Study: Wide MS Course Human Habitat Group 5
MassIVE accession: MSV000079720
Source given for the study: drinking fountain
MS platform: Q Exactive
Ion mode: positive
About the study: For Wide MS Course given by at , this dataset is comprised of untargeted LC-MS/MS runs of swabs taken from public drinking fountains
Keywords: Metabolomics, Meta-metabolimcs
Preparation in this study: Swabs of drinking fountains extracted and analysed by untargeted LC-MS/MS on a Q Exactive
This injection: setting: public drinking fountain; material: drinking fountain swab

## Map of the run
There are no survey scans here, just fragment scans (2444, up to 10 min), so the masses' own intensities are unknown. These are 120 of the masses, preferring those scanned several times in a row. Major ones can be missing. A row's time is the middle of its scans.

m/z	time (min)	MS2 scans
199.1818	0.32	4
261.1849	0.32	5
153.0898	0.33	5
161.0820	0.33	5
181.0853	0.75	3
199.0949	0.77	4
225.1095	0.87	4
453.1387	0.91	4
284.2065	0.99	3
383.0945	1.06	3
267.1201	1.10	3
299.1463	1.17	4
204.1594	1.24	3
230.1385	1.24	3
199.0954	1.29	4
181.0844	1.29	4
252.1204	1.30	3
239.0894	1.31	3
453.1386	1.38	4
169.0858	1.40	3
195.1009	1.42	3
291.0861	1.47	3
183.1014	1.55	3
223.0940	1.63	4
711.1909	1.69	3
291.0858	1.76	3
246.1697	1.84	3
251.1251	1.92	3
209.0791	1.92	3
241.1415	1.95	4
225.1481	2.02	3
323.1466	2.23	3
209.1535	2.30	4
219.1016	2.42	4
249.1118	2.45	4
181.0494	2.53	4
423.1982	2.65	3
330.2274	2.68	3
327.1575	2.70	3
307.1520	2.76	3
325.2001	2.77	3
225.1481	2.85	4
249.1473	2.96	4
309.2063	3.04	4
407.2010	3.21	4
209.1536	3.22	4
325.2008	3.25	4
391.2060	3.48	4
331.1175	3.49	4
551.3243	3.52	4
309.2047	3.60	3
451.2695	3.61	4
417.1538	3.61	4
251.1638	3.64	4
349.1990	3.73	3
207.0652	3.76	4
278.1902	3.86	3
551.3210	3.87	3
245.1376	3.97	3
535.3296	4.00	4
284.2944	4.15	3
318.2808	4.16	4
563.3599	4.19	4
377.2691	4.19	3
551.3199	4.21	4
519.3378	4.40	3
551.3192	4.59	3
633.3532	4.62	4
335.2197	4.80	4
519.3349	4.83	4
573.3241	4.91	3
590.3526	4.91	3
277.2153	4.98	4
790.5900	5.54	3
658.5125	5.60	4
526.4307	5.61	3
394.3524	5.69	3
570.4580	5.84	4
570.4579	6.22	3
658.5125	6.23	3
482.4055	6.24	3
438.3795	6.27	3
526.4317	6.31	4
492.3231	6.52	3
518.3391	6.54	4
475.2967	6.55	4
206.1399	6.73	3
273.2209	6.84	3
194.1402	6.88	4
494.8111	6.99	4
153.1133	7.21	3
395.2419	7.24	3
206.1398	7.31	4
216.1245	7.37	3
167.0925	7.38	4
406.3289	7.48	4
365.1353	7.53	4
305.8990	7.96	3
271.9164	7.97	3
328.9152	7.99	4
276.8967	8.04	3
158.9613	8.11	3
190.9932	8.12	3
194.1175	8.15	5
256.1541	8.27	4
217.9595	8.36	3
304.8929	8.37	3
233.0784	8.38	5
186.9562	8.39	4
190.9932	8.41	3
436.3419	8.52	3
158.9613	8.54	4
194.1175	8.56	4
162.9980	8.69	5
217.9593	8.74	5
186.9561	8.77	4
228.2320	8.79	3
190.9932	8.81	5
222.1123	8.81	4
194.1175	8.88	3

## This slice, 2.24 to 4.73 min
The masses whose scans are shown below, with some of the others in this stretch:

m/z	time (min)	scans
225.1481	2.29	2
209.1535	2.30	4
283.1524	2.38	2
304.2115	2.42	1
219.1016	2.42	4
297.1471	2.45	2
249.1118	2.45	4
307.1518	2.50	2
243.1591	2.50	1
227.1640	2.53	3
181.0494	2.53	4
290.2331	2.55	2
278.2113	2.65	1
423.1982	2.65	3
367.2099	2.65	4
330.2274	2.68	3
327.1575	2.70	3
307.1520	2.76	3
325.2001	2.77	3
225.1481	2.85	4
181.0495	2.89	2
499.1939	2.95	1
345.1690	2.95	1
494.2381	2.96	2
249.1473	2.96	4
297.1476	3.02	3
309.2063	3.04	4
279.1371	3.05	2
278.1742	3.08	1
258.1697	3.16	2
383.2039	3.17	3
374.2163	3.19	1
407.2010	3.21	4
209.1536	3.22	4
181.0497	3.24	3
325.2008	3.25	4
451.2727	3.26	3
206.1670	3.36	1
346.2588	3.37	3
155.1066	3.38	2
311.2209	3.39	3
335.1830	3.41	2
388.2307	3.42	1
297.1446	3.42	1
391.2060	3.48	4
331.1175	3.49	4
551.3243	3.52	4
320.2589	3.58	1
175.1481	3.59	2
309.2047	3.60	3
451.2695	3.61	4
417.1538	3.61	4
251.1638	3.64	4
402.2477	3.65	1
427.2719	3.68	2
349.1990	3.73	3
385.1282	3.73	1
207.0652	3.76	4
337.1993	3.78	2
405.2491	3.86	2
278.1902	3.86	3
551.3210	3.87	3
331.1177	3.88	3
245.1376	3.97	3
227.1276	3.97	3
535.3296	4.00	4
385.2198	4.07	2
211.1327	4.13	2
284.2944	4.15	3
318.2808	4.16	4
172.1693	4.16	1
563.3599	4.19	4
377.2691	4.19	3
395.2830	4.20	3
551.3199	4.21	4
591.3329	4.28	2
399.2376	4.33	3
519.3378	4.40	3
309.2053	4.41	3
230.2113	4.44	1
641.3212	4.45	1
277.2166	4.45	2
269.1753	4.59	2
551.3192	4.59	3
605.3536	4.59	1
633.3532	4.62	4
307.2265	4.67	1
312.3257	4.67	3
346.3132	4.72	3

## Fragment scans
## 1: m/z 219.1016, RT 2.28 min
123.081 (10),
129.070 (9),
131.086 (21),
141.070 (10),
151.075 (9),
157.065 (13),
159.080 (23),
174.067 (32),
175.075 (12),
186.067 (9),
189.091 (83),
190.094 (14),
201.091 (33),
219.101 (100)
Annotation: Composition C13H15O3+; not identified further.
Assigned peaks: 219.101 = precursor; 201.091 = C13H13O2+ (loss of H2O); 189.091 = C12H13O2+ (loss of CH2O); 186.067 = C12H10O2+•; 175.075 = C11H11O2+ (loss of C2H4O); 174.067 = C11H10O2+•; 159.080 = C11H11O+ (loss of C2H4O2); 157.065 = C11H9O+ (loss of C2H6O2); 151.075 = C9H11O2+ (loss of C4H4O); 141.070 = C11H9+ (loss of C2H6O3); 131.086 = C10H11+ (loss of C3H4O3); 129.070 = C10H9+ (loss of C3H6O3)

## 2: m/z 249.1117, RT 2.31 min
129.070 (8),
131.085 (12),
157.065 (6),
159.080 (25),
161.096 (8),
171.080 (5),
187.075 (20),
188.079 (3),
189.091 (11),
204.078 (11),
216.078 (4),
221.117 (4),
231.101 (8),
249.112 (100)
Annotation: Composition C14H17O4+; not identified further.
Assigned peaks: 249.112 = precursor; 231.101 = C14H15O3+ (loss of H2O); 221.117 = C13H17O3+ (loss of CO); 216.078 = C13H12O3+•; 204.078 = C12H12O3+•; 189.091 = C12H13O2+ (loss of C2H4O2); 187.075 = C12H11O2+ (loss of C2H6O2); 171.080 = C12H11O+ (loss of C2H6O3); 161.096 = C11H13O+ (loss of C3H4O3); 159.080 = C11H11O+ (loss of C3H6O3); 157.065 = C11H9O+ (loss of C3H8O3); 131.085 = C10H11+ (loss of C4H6O4); 129.070 = C10H9+ (loss of C4H8O4)

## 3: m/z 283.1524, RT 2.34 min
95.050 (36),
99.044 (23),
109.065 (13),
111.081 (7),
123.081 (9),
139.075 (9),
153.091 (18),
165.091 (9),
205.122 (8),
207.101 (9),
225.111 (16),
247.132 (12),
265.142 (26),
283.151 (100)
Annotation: Mass differences fit H2O to 265.142, 2 H2O to 247.132. By mass alone: 111.081 C7H11O+, 109.065 C7H9O+, 99.044 C5H7O2+, 95.050 C6H7O+.

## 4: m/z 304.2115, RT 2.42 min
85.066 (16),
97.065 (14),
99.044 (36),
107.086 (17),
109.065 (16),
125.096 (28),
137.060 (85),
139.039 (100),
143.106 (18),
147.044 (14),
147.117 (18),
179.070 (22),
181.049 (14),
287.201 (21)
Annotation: C15H30NO5+; most likely C15H30NO5 as [M]+. No structure assigned. A better scan would help confirm this.
Assigned peaks: 147.117 = C11H15+; 147.044 = C9H7O2+; 143.106 = C8H15O2+ (loss of C7H15NO3); 139.039 = C7H7O3+; 137.060 = C8H9O2+; 109.065 = C7H9O+; 107.086 = C8H11+; 99.044 = C5H7O2+; 97.065 = C6H9O+
Chance of each structure for C15H30NO5 [M]+: 0.13 C[N+](C)(CCO)CCOC(=O)CCCCCCCC(=O)O (in silico); 0.87 not listed

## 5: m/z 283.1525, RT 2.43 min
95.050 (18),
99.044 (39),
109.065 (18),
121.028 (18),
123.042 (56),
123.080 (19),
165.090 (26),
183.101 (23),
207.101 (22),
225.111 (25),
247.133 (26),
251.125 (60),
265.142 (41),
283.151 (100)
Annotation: Mass differences fit H2O to 265.142, 2 H2O to 247.133. By mass alone: 109.065 C7H9O+, 99.044 C5H7O2+, 95.050 C6H7O+. Formula candidates: C13H24NaO5+, score 0.16.

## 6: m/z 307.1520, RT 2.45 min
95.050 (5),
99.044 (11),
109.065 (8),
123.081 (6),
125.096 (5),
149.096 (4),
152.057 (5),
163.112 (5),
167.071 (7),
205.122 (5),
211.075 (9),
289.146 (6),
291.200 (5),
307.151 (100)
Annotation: C15H24NaO5+; most likely C15H24O5 as [M+Na]+. No structure assigned.
Assigned peaks: 307.151 = precursor; 205.122 = C13H17O2+; 167.071 = C9H11O3+ (loss of C6H13NaO2); 163.112 = C11H15O+ (loss of C4H9NaO4); 109.065 = C7H9O+ (loss of C8H15NaO4); 99.044 = C5H7O2+; 95.050 = C6H7O+

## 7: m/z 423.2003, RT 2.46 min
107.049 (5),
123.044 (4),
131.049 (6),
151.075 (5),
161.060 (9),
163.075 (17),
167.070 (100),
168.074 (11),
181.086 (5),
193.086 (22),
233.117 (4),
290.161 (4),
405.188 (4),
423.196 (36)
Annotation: Tentatively 5,5'-Dimethoxysecoisolariciresinol, COc1cc(CC(CO)C(CO)Cc2cc(OC)c(O)c(OC)c2)cc(OC)c1O (C22H30O8, [M+H]+). Likely class: Dibenzylbutane lignans.
Assigned peaks: 423.196 = precursor; 233.117 = C14H17O3+ (loss of C8H14O5); 193.086 = C11H13O3+; 181.086 = C10H13O3+; 167.070 = C9H11O3+; 163.075 = C10H11O2+; 161.060 = C10H9O2+; 151.075 = C9H11O2+; 131.049 = C9H7O+; 123.044 = C7H7O2+; 107.049 = C7H7O+
Chance of each structure for C22H30O8 [M+H]+: 0.54 5,5'-Dimethoxysecoisolariciresinol, COc1cc(CC(CO)C(CO)Cc2cc(OC)c(O)c(OC)c2)cc(OC)c1O; 0.04 COc1cc(CC(O)C(O)CC(O)CCc2cc(OC)c(O)c(OC)c2)ccc1O; 0.42 not listed

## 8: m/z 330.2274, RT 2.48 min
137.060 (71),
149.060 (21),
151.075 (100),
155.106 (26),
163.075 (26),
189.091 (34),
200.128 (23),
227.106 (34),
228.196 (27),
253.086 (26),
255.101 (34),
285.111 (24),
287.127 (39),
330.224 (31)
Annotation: Best ion formula, uncertain: C17H32NO5+.
Assigned peaks: 228.196 = C13H26NO2+ (loss of C4H6O3); 200.128 = C10H18NO3+ (loss of C7H14O2); 163.075 = C10H11O2+; 155.106 = C9H15O2+ (loss of C8H17NO3); 151.075 = C9H11O2+; 149.060 = C9H9O2+; 137.060 = C8H9O2+

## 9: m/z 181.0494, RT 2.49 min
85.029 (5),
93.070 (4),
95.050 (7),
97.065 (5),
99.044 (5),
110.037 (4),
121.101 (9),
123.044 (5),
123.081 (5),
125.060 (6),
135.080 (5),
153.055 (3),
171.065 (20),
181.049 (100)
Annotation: Composition C9H9O4+; not identified further.
Assigned peaks: 181.049 = precursor; 153.055 = C8H9O3+ (loss of CO); 125.060 = C7H9O2+ (loss of C2O2); 123.044 = C7H7O2+ (loss of C2H2O2); 110.037 = C6H6O2+•; 99.044 = C5H7O2+ (loss of C4H2O2); 97.065 = C6H9O+ (loss of C3O3); 95.050 = C6H7O+ (loss of C3H2O3); 93.070 = C7H9+ (loss of C2O4); 85.029 = C4H5O2+ (loss of C5H4O2)

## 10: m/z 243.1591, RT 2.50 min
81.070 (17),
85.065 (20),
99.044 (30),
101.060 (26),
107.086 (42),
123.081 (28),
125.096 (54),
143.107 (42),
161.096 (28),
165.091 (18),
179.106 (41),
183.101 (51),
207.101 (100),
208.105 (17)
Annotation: C13H23O4+; most likely C13H22O4 as [M+H]+. No structure assigned.
Assigned peaks: 183.101 = C10H15O3+ (loss of C3H8O); 179.106 = C11H15O2+; 165.091 = C10H13O2+; 161.096 = C11H13O+; 143.107 = C8H15O2+ (loss of C5H8O2); 107.086 = C8H11+ (loss of C5H12O4); 101.060 = C5H9O2+ (loss of C8H14O2); 99.044 = C5H7O2+ (loss of C8H16O2); 85.065 = C5H9O+ (loss of C8H14O3); 81.070 = C6H9+ (loss of C7H14O4)

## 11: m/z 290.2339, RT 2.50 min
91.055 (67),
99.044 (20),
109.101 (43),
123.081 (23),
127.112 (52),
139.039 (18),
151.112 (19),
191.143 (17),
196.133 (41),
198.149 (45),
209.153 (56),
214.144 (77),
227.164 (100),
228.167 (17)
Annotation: Best ion formula, uncertain: C15H32NO4+. A better scan would help confirm this.
Assigned peaks: 227.164 = C13H23O3+; 209.153 = C13H21O2+; 191.143 = C13H19O+; 151.112 = C10H15O+; 127.112 = C8H15O+ (loss of C7H17NO3); 109.101 = C8H13+; 99.044 = C5H7O2+; 91.055 = C7H7+

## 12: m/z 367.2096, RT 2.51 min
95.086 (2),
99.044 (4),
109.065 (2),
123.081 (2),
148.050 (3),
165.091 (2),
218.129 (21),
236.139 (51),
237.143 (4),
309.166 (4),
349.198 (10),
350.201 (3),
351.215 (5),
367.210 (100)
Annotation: Tentatively delta14-9-PhytoF, CCC(O)C=CC(O)C1CC(O)C(CCCCCCCC(=O)O)O1 or a related isomer (C18H32O6, [M+Na]+).
Assigned peaks: 367.210 = precursor; 349.198 = C18H30NaO5+ (loss of H2O); 309.166 = C15H26NaO5+ (loss of C3H6O); 165.091 = C10H13O2+; 109.065 = C7H9O+; 99.044 = C5H7O2+; 95.086 = C7H11+
Chance of each structure for C18H32O6 [M+Na]+: 0.14 delta14-9-PhytoF, CCC(O)C=CC(O)C1CC(O)C(CCCCCCCC(=O)O)O1; 0.06 delta10-13-PhytoF, CCC1OC(C(O)C=CC(O)CCCCCCCC(=O)O)CC1O; 0.06 delta14-10-PhytoF, CCC(O)C=CC1OC(C(O)CCCCCCCC(=O)O)CC1O; 0.06 FA 18:2+4O, CCC(O)C1CC(O)C(C=CC(O)CCCCCCCC(=O)O)O1; 0.05 CCC(O)C1CC(O)C(CC=CCC(O)CCCCCC(=O)O)O1; 0.63 not listed

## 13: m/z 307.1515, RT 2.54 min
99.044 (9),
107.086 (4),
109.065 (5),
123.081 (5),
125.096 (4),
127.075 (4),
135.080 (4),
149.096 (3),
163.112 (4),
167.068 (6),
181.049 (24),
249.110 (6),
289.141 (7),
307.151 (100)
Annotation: C15H24NaO5+; most likely C15H24O5 as [M+Na]+. No structure assigned.
Assigned peaks: 307.151 = precursor; 289.141 = C15H22NaO4+ (loss of H2O); 249.110 = C12H18NaO4+ (loss of C3H6O); 181.049 = C9H9O4+; 167.068 = C7H12NaO3+ (loss of C8H12O2); 163.112 = C11H15O+ (loss of C4H9NaO4); 127.075 = C7H11O2+ (loss of C8H13NaO3); 109.065 = C7H9O+ (loss of C8H15NaO4); 107.086 = C8H11+; 99.044 = C5H7O2+

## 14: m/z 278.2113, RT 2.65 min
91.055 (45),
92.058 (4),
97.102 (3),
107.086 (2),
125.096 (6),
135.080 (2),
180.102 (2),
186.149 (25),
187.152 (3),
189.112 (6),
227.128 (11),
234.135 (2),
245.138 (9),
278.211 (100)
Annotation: C17H28NO2+; most likely C17H28NO2 as [M]+. No structure assigned.
Assigned peaks: 278.211 = precursor; 186.149 = C10H20NO2+ (loss of C7H8); 180.102 = C10H14NO2+ (loss of C7H14); 107.086 = C8H11+ (loss of C9H17NO2); 97.102 = C7H13+ (loss of C10H15NO2); 91.055 = C7H7+ (loss of C10H21NO2)
Chance of each structure for C17H28NO2 [M]+: 0.20 C[N+](C)(CCCCCCCC(=O)O)Cc1ccccc1 (in silico); 0.80 not listed

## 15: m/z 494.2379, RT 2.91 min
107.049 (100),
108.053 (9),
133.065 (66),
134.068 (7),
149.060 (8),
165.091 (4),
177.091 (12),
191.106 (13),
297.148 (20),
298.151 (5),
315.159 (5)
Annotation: Neutral formula C25H32O9 ([M+NH4]+); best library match 1,7-bis(4-hydroxyphenyl)-5-[(2R,3R,4S,5S,6R)-3,4,5-trihydroxy-6-(hydroxymethyl)oxan-2-yl]oxyheptan-3-one, SMILES O=C(CCc1ccc(O)cc1)CC(CCc1ccc(O)cc1)OC1OC(CO)C(O)C(O)C1O. No standard was run, so an isomer is possible.
Assigned peaks: 315.159 = C19H23O4+ (loss of C6H13NO5); 297.148 = C19H21O3+ (loss of C6H15NO6); 191.106 = C12H15O2+; 177.091 = C11H13O2+; 165.091 = C10H13O2+; 149.060 = C9H9O2+; 133.065 = C9H9O+; 107.049 = C7H7O+

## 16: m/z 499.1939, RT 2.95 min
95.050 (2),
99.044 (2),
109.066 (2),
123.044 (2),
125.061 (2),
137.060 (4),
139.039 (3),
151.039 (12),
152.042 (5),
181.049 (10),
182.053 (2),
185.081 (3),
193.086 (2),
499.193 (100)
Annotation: Comes out with scan 15, and the two masses fit one molecule, C25H32O9, as [M+NH4]+ there and [M+Na]+ here. That would make the ion C25H32NaO9+.
Assigned peaks: 499.193 = precursor; 193.086 = C11H13O3+; 185.081 = C9H13O4+; 181.049 = C9H9O4+; 151.039 = C8H7O3+; 139.039 = C7H7O3+; 137.060 = C8H9O2+; 123.044 = C7H7O2+; 99.044 = C5H7O2+; 95.050 = C6H7O+

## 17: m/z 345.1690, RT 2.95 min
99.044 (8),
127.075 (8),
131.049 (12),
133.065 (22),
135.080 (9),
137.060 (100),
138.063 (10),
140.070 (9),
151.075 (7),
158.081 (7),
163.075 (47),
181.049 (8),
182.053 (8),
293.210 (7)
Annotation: Composition C20H25O5+; not identified further.
Assigned peaks: 181.049 = C9H9O4+ (loss of C11H16O); 163.075 = C10H11O2+ (loss of C10H14O3); 151.075 = C9H11O2+ (loss of C11H14O3); 137.060 = C8H9O2+; 133.065 = C9H9O+; 131.049 = C9H7O+; 127.075 = C7H11O2+; 99.044 = C5H7O2+

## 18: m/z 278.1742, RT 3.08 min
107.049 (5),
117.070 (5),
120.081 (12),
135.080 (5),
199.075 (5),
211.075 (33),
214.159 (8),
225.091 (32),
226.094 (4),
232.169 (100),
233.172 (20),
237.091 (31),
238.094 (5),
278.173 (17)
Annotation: C16H24NO3+; most likely C16H23NO3 as [M+H]+. No structure assigned.

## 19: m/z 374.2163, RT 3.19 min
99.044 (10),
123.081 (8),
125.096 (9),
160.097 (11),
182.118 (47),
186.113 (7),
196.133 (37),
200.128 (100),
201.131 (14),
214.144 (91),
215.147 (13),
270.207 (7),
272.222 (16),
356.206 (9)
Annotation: Best ion formula, uncertain: C18H32NO7+.
Assigned peaks: 356.206 = C18H30NO6+ (loss of H2O); 272.222 = C15H30NO3+ (loss of C3H2O4); 270.207 = C15H28NO3+ (loss of C3H4O4); 214.144 = C11H20NO3+ (loss of C7H12O4); 200.128 = C10H18NO3+ (loss of C8H14O4); 196.133 = C11H18NO2+ (loss of C7H14O5); 186.113 = C9H16NO3+ (loss of C9H16O4); 182.118 = C10H16NO2+ (loss of C8H16O5); 160.097 = C7H14NO3+; 99.044 = C5H7O2+

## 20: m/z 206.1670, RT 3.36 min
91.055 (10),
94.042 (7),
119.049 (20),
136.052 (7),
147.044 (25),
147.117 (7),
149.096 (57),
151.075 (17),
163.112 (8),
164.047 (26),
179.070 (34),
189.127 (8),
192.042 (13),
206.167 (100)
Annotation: By mass alone: 163.112 C11H15O+, 147.117 C11H15+, 91.055 C7H7+. Commonly read as 91.055 (benzyl or tropylium), though other structures fit.

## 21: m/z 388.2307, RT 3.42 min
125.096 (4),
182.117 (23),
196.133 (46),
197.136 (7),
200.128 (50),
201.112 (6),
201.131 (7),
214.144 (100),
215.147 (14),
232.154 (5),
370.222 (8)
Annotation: Formula candidates: C17H35NNaO7+, score 0.40.

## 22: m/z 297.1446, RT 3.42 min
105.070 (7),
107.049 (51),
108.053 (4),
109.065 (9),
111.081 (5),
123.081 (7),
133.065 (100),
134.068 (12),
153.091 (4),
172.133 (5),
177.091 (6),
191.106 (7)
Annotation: Formula only (level 4): C14H20N2O5, [M+H]+.
Assigned peaks: 191.106 = C12H15O2+ (loss of C2H6N2O3); 177.091 = C11H13O2+ (loss of C3H8N2O3); 172.133 = C9H18NO2+ (loss of C5H3NO3); 153.091 = C9H13O2+ (loss of C5H8N2O3); 133.065 = C9H9O+ (loss of C5H12N2O4); 111.081 = C7H11O+ (loss of C7H10N2O4); 109.065 = C7H9O+ (loss of C7H12N2O4); 107.049 = C7H7O+ (loss of C7H14N2O4); 105.070 = C8H9+ (loss of C6H12N2O5)

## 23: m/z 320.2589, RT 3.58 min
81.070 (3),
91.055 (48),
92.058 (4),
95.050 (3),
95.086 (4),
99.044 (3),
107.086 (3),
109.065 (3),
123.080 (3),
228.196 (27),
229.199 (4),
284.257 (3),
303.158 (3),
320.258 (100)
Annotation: C20H34NO2+; most likely C20H34NO2 as [M]+. No structure assigned.
Assigned peaks: 320.258 = precursor; 228.196 = C13H26NO2+ (loss of C7H8); 109.065 = C7H9O+; 107.086 = C8H11+; 99.044 = C5H7O2+; 95.086 = C7H11+; 95.050 = C6H7O+; 91.055 = C7H7+; 81.070 = C6H9+
Chance of each structure for C20H34NO2 [M]+: 0.21 C[N+](C)(CCCCCCCCCCC(=O)O)Cc1ccccc1 (in silico); 0.79 not listed

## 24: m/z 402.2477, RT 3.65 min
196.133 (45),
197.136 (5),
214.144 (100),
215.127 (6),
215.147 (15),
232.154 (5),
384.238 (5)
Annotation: C20H36NO7+; most likely C20H35NO7 as [M+H]+. No structure assigned.
Assigned peaks: 384.238 = C20H34NO6+ (loss of H2O); 232.154 = C11H22NO4+ (loss of C9H14O3); 215.127 = C11H19O4+ (loss of C9H17NO3); 214.144 = C11H20NO3+ (loss of C9H16O4); 196.133 = C11H18NO2+
Chance of each structure for C20H35NO7 [M+H]+: 0.14 O=C(O)CCCCCCCC(=O)NCCOC(=O)CCCCCCCC(=O)O (in silico); 0.86 not listed

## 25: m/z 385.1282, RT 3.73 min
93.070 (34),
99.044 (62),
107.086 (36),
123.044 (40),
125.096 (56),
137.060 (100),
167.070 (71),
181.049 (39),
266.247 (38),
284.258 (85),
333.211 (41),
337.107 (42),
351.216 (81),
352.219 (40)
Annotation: By mass alone: 123.044 C7H7O2+, 107.086 C8H11+, 99.044 C5H7O2+, 93.070 C7H9+.

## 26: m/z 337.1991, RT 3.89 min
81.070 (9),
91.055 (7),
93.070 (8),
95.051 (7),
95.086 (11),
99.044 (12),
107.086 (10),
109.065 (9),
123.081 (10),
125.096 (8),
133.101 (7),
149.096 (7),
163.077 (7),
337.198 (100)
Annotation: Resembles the [M+H-H2O]+ spectrum of FA 18:3;O2 (m/z 293.2111); the precursor differs by +CO2. Ion formula C19H29O5+. Treat the relationship as a lead only.
Assigned peaks: 337.198 = precursor; 133.101 = C10H13+; 109.065 = C7H9O+; 107.086 = C8H11+; 99.044 = C5H7O2+; 95.086 = C7H11+; 93.070 = C7H9+; 91.055 = C7H7+; 81.070 = C6H9+

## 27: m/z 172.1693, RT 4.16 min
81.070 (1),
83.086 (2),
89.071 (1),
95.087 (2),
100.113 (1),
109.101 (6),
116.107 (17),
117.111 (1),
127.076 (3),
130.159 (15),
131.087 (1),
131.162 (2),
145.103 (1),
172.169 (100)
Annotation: C10H22NO+; most likely C10H21NO as [M+H]+. No structure assigned.
Assigned peaks: 172.169 = precursor; 130.159 = C8H20N+ (loss of C2H2O); 116.107 = C6H14NO+ (loss of C4H8); 109.101 = C8H13+; 83.086 = C6H11+ (loss of C4H11NO); 81.070 = C6H9+

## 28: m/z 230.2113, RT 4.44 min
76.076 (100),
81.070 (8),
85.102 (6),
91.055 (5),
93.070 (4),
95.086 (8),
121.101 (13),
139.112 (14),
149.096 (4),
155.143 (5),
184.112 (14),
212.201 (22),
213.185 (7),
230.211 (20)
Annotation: C13H28NO2+; most likely C13H27NO2 as [M+H]+. No structure assigned. Likely class: Fatty Acyls.
Assigned peaks: 230.211 = precursor; 213.185 = C13H25O2+ (loss of NH3); 212.201 = C13H26NO+ (loss of H2O); 155.143 = C10H19O+ (loss of C3H9NO); 95.086 = C7H11+; 93.070 = C7H9+; 91.055 = C7H7+; 85.102 = C6H13+ (loss of C7H15NO2); 81.070 = C6H9+; 76.076 = C3H10NO+ (loss of C10H18O)
Chance of each structure for C13H27NO2 [M+H]+: 0.38 N-(2-hydroxypropyl)decanamide, CCCCCCCCCC(=O)NCC(C)O; 0.62 not listed

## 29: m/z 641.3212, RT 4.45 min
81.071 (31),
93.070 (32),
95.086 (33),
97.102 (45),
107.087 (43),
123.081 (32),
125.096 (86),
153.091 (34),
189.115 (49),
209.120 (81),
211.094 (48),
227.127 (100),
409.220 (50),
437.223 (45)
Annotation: By mass alone: 97.102 C7H13+, 95.086 C7H11+, 93.070 C7H9+.

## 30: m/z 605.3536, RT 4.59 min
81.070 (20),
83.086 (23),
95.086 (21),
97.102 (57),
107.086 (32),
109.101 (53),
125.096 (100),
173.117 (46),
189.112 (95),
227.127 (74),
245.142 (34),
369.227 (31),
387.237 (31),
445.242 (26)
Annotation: Best ion formula, uncertain: C30H53O12+.
Assigned peaks: 445.242 = C22H37O9+ (loss of C8H16O3); 387.237 = C20H35O7+; 369.227 = C20H33O6+; 227.127 = C12H19O4+; 189.112 = C9H17O4+; 173.117 = C9H17O3+; 109.101 = C8H13+; 107.086 = C8H11+; 97.102 = C7H13+; 95.086 = C7H11+; 83.086 = C6H11+; 81.070 = C6H9+

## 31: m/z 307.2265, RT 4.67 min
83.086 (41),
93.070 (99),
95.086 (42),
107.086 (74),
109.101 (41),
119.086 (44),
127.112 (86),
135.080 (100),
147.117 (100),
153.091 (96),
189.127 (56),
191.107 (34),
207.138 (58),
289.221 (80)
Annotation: C19H31O3+; most likely C19H30O3 as [M+H]+. No structure assigned.
Assigned peaks: 207.138 = C13H19O2+ (loss of C6H12O); 191.107 = C12H15O2+ (loss of C7H16O); 189.127 = C13H17O+ (loss of C6H14O2); 153.091 = C9H13O2+ (loss of C10H18O); 147.117 = C11H15+ (loss of C8H16O3); 127.112 = C8H15O+ (loss of C11H16O2); 119.086 = C9H11+ (loss of C10H20O3); 109.101 = C8H13+ (loss of C11H18O3); 107.086 = C8H11+; 95.086 = C7H11+; 93.070 = C7H9+; 83.086 = C6H11+

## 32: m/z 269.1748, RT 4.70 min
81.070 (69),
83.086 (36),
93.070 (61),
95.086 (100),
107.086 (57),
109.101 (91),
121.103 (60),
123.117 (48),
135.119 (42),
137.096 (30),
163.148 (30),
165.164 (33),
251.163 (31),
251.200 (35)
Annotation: Mass differences fit H2O to 251.163, C6H10O4 to 123.117. By mass alone: 165.164 C12H21+, 163.148 C12H19+, 137.096 C9H13O+, 123.117 C9H15+, 109.101 C8H13+, 107.086 C8H11+, 95.086 C7H11+, 93.070 C7H9+, 83.086 C6H11+, 81.070 C6H9+.

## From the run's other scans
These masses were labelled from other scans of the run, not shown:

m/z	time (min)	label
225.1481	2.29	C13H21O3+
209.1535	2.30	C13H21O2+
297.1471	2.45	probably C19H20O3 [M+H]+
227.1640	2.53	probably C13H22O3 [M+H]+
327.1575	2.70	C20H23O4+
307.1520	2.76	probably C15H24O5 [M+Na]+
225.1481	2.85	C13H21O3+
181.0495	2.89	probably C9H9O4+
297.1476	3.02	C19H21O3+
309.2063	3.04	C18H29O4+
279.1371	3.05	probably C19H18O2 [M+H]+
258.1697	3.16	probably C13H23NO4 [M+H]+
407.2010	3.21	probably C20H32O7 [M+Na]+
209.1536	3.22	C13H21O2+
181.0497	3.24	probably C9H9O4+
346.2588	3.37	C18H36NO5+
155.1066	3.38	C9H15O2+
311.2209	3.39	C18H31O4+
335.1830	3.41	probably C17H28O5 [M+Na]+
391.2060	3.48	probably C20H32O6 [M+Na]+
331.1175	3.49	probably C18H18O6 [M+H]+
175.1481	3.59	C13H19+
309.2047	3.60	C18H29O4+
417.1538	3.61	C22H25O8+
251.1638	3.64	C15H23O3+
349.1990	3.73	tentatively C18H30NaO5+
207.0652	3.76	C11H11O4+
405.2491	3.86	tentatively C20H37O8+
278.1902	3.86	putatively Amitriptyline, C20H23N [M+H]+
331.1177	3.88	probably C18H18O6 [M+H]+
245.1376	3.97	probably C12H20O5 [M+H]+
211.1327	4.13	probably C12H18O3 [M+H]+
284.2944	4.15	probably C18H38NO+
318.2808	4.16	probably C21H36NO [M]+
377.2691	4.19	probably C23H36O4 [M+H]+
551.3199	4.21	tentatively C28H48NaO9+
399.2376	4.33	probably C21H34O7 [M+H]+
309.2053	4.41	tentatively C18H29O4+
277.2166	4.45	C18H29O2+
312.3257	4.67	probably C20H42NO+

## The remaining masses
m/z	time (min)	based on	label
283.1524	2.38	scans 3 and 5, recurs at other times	not assigned (perhaps background, or a peak's tail)
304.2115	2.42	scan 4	probably C15H30NO5 [M]+
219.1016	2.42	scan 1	C13H15O3+
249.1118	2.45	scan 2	C14H17O4+
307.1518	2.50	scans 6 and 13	probably C15H24O5 [M+Na]+
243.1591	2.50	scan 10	probably C13H22O4 [M+H]+
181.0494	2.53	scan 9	C9H9O4+
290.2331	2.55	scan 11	tentatively C15H32NO4+
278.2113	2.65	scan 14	probably C17H28NO2 [M]+
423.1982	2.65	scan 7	tentatively 5,5'-Dimethoxysecoisolariciresinol, C22H30O8 [M+H]+
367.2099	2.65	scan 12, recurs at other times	tentatively delta14-9-PhytoF or an isomer, C18H32O6 [M+Na]+ (perhaps background, or a peak's tail)
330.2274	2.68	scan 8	tentatively C17H32NO5+
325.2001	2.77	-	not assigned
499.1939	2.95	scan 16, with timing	probably [M+Na]+ of the molecule that gives 494.2381 (C25H32O9)
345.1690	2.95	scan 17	C20H25O5+
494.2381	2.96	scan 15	putatively 1,7-bis(4-hydroxyphenyl)-5-[(2R,3R,4S,5S,6R)-3,4,5-trihydroxy-6-(hydroxymethyl)oxan-2-yl]oxyheptan-3-one or an isomer, C25H32O9 [M+NH4]+
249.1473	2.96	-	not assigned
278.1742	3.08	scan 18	probably C16H23NO3 [M+H]+
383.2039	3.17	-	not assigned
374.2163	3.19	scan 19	tentatively C18H32NO7+
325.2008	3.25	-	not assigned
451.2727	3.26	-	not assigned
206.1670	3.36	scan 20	not assigned
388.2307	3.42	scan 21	not assigned
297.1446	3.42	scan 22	probably C14H20N2O5 [M+H]+
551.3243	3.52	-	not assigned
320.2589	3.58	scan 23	probably C20H34NO2 [M]+
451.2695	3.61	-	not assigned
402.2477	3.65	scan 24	probably C20H35NO7 [M+H]+
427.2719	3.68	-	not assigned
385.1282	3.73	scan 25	not assigned
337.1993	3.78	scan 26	C19H29O5+
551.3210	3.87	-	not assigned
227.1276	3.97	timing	probably [M+H-H2O]+ of the molecule that gives 245.1376 (C12H20O5)
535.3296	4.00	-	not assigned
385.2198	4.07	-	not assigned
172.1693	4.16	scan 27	probably C10H21NO [M+H]+
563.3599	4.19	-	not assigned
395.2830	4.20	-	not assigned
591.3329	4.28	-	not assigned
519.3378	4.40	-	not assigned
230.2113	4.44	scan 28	probably C13H27NO2 [M+H]+
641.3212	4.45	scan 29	not assigned
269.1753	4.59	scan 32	not assigned
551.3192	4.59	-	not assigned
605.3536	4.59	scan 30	tentatively C30H53O12+
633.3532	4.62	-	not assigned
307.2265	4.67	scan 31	probably C19H30O3 [M+H]+
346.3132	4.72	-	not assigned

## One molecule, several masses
- At 2.96 min, 2 masses probably come from one molecule, putatively 1,7-bis(4-hydroxyphenyl)-5-[(2R,3R,4S,5S,6R)-3,4,5-trihydroxy-6-(hydroxymethyl)oxan-2-yl]oxyheptan-3-one or an isomer (C25H32O9): 494.2381 [M+NH4]+ and 499.1939 [M+Na]+.
- At 3.97 min, 2 masses probably come from one molecule, C12H20O5: 245.1376 [M+H]+ and 227.1276 [M+H-H2O]+.